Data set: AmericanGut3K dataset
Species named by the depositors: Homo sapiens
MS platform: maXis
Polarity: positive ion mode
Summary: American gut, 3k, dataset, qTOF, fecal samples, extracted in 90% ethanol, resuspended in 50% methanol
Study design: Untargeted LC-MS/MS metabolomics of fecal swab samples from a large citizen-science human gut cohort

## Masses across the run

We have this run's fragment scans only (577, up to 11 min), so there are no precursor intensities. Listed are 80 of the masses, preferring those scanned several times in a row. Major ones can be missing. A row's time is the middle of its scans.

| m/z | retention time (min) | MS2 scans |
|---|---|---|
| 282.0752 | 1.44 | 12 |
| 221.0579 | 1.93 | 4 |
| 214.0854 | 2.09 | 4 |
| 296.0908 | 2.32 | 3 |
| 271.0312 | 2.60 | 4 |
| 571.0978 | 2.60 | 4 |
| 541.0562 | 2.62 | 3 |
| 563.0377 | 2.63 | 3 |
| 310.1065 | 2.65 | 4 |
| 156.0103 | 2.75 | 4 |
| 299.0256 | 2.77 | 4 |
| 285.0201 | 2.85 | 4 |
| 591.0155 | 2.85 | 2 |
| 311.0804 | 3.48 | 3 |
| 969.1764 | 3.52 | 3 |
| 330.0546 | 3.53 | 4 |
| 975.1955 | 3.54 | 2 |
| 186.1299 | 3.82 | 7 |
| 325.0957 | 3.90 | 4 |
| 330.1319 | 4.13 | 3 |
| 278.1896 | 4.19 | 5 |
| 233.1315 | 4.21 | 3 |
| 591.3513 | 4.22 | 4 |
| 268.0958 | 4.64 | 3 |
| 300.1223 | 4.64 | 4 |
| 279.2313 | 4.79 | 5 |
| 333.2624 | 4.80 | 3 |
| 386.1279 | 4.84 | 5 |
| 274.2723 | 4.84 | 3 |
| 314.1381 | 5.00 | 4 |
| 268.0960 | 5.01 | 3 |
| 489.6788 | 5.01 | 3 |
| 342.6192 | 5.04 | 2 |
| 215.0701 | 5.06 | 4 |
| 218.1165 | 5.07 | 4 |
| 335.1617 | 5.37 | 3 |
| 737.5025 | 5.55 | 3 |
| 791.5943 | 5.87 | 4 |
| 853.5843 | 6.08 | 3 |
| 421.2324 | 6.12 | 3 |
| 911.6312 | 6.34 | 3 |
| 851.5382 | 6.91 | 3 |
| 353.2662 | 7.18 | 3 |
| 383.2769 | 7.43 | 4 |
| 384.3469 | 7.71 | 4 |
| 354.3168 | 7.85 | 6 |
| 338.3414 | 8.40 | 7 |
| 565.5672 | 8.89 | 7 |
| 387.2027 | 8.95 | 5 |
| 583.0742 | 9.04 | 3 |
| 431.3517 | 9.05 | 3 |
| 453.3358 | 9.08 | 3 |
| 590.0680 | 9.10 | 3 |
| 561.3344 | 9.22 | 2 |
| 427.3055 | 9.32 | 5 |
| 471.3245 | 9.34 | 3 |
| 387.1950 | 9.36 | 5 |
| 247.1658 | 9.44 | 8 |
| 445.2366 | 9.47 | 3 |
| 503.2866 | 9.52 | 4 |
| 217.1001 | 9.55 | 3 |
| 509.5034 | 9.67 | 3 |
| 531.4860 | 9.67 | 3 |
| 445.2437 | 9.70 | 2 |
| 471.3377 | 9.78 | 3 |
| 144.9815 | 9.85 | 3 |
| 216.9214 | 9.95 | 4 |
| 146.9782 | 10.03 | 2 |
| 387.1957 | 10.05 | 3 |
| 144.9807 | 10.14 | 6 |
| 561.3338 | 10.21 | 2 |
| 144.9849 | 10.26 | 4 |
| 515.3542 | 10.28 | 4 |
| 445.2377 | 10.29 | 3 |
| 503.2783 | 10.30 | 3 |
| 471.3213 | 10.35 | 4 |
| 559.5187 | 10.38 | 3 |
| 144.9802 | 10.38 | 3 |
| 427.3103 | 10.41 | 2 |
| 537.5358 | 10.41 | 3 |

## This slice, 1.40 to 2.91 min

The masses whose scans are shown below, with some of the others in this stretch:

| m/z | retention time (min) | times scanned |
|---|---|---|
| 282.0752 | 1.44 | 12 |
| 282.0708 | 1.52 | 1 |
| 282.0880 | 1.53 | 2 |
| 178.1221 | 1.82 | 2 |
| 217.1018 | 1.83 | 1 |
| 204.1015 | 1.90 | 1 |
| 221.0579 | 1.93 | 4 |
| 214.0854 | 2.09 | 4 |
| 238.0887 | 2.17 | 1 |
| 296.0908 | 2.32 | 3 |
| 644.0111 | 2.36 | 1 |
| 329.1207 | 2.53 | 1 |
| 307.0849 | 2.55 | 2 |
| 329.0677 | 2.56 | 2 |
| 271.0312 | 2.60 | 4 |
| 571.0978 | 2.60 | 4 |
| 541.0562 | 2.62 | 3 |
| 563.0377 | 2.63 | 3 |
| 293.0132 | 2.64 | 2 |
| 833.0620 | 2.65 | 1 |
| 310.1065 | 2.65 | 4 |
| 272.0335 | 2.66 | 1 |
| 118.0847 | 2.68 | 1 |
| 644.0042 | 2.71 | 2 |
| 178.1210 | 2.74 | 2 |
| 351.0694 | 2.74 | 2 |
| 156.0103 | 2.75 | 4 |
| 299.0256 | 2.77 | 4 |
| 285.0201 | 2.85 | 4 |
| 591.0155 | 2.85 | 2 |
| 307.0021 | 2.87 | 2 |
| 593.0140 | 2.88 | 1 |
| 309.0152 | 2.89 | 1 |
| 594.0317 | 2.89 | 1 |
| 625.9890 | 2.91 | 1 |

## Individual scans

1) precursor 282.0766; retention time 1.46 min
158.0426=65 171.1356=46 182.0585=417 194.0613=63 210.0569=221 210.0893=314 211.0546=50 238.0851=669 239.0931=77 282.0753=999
Best ion formula, uncertain: C16H12NO4+. A better scan would help confirm this.

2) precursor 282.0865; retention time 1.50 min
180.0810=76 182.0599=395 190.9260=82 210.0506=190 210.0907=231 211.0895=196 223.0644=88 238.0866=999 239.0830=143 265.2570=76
Candidate ion formulas, none certain: C15H12N3O3+, score 0.13. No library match.

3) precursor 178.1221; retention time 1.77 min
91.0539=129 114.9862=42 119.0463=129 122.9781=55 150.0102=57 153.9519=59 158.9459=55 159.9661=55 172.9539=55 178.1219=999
Ion formula C11H16NO+; adduct and structure open.

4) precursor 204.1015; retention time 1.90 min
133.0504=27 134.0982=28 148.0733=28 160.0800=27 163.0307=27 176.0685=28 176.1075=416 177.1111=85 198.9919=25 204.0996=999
Losses from the precursor: CO to 176.1075. Candidate ion formulas, none certain: C12H14NO2+, score 0.35. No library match.

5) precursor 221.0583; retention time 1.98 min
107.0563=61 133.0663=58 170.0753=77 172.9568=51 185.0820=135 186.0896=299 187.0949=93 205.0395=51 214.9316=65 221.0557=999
Losses from the precursor: HCl to 185.0820. Formula: undetermined. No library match.

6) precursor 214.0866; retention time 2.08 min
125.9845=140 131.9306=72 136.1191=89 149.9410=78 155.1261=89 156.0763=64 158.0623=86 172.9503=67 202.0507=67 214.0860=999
Ion formula C13H12NO2+; adduct and structure open. A better scan would help confirm this.

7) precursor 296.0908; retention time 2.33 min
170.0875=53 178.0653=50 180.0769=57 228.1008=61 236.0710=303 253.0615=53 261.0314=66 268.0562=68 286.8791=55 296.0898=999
Best ion formula, uncertain: C17H14NO4+. A better scan would help confirm this.

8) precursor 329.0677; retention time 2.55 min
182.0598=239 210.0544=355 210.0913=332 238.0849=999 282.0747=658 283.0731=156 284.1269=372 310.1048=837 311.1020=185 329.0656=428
Best ion formula, uncertain: C13H14N4NaO3S+. This ion alone may not settle the call.

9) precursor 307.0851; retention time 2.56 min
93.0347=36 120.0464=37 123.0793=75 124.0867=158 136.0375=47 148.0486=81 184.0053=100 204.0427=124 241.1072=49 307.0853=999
Likely Cc1cc(C)nc(NS(=O)(=O)c2ccc(NC=O)cc2)n1 (C13H14N4O3S, [M+H]+).
Peak assignments:
123.0793 = C8H11O+
124.0867 = C6H10N3+ from *Nc1nc(C)cc(C)n1
136.0375 = C5H4N4O+•
184.0053 = C7H6NO3S+ from *S(=O)(=O)c1ccc(NC=O)cc1
204.0427 = C6H10N3O3S+
241.1072 = C13H13N4O+ loss of H2O2S
307.0853 = C13H15N4O3S+ (precursor)
Structure candidates for C13H14N4O3S [M+H]+, most likely first:
Cc1cc(C)nc(NS(=O)(=O)c2ccc(NC=O)cc2)n1: 0.70
other: 0.30

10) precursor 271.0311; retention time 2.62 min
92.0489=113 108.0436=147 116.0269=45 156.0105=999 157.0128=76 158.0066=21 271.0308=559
sulfamethizole, C9H10N4O2S2, [M+H]+, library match (level 2). SMILES Cc1nnc(NS(=O)(=O)c2ccc(N)cc2)s1.
Peak assignments:
92.0489 = C6H6N+ from *c1ccc(N)cc1
108.0436 = C6H6NO+
116.0269 = C3H6N3S+
156.0105 = C6H6NO2S+ from *S(=O)(=O)c1ccc(N)cc1
271.0308 = C9H11N4O2S2+ (precursor)

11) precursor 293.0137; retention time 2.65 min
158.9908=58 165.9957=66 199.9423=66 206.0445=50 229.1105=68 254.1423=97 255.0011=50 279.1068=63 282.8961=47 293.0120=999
Appears at about the same time as scan 10, and the two masses fit one molecule, C9H10N4O2S2, as [M+H]+ there and [M+Na]+ here. The ion is then C9H10N4NaO2S2+.

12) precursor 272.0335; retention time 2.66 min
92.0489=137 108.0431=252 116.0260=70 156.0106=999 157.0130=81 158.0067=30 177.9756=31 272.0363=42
Best ion formula, uncertain: C9H11N4O2S2+. What was isolated is the M+1 isotope of that ion.

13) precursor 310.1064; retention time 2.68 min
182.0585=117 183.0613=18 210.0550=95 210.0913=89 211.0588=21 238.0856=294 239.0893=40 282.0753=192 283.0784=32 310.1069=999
Best ion formula, uncertain: C18H16NO4+.
Peak assignments:
210.0550 = C13H8NO2+
210.0913 = C14H12NO+
238.0856 = C15H12NO2+ loss of C3H4O2
282.0753 = C16H12NO4+ loss of C2H4
310.1069 = C18H16NO4+ (precursor)

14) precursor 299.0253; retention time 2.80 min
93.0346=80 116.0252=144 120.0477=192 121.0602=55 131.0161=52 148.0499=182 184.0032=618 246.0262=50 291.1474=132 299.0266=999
Likely formula C10H10N4O3S2 ([M+H]+, ion C10H11N4O3S2+).

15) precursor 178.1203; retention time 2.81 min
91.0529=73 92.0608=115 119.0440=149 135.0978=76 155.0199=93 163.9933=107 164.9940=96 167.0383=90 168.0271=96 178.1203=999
Best ion formula, uncertain: C9H17NNaO+. A better scan would help confirm this.

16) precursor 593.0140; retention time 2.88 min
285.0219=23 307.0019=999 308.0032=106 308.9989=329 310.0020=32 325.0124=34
Best ion formula, uncertain: C20H18Cl2N8NaO4S2+. What was isolated is the M+2 isotope of that ion.

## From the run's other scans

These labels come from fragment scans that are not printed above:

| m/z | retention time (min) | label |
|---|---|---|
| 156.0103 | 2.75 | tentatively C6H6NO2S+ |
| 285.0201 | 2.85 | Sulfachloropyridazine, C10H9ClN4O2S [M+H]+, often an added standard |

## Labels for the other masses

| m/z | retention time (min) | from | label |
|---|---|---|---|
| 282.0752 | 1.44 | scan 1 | tentatively C16H12NO4+ |
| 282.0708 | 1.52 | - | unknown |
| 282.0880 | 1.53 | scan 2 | unknown |
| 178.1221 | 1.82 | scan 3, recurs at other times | probably C11H16NO+ (perhaps background, or a peak's tail) |
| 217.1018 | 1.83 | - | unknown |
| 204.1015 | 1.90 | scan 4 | unknown |
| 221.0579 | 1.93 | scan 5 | unknown |
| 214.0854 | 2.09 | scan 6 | probably C13H12NO2+ |
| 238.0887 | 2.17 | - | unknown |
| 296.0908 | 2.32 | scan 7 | tentatively C17H14NO4+ |
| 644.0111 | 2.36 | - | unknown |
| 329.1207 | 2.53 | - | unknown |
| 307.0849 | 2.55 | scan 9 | likely Cc1cc(C)nc(NS(=O)(=O)c2ccc(NC=O)cc2)n1, C13H14N4O3S [M+H]+ |
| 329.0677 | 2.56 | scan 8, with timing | probably [M+Na]+ of the molecule that gives 307.0849 (likely Cc1cc(C)nc(NS(=O)(=O)c2ccc(NC=O)cc2)n1) |
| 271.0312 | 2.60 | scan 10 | putatively sulfamethizole, C9H10N4O2S2 [M+H]+, often an added standard |
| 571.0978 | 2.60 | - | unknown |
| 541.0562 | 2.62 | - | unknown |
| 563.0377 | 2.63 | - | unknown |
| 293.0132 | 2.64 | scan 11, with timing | probably [M+Na]+ of the molecule that gives 271.0312 (putatively sulfamethizole), often an added standard |
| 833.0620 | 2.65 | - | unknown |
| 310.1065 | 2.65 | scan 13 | tentatively C18H16NO4+ |
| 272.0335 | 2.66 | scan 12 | perhaps an isotope peak of C9H11N4O2S2+ |
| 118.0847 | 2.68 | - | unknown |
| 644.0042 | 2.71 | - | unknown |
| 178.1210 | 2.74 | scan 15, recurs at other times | tentatively C9H17NNaO+ (perhaps background, or a peak's tail) |
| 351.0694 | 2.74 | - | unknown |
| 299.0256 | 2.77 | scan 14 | probably C10H10N4O3S2 [M+H]+ |
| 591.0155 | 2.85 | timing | probably [2M+Na]+ of the molecule that gives 285.0201 (Sulfachloropyridazine), often an added standard |
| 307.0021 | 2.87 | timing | probably [M+Na]+ of the molecule that gives 285.0201 (Sulfachloropyridazine), often an added standard |
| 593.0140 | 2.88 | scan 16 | perhaps an isotope peak of C20H18Cl2N8NaO4S2+ |
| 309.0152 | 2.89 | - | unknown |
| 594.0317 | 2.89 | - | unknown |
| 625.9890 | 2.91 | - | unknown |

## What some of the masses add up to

- At 2.55 min, 2 masses probably come from one molecule, likely Cc1cc(C)nc(NS(=O)(=O)c2ccc(NC=O)cc2)n1 (C13H14N4O3S): 307.0849 [M+H]+ and 329.0677 [M+Na]+.
- At 2.60 min, 2 masses probably come from one molecule, putatively sulfamethizole (C9H10N4O2S2), often an added standard: 271.0312 [M+H]+ and 293.0132 [M+Na]+.
- At 2.85 min, 3 masses probably come from one molecule, Sulfachloropyridazine (C10H9ClN4O2S), often an added standard: 285.0201 [M+H]+, 307.0021 [M+Na]+ and 591.0155 [2M+Na]+.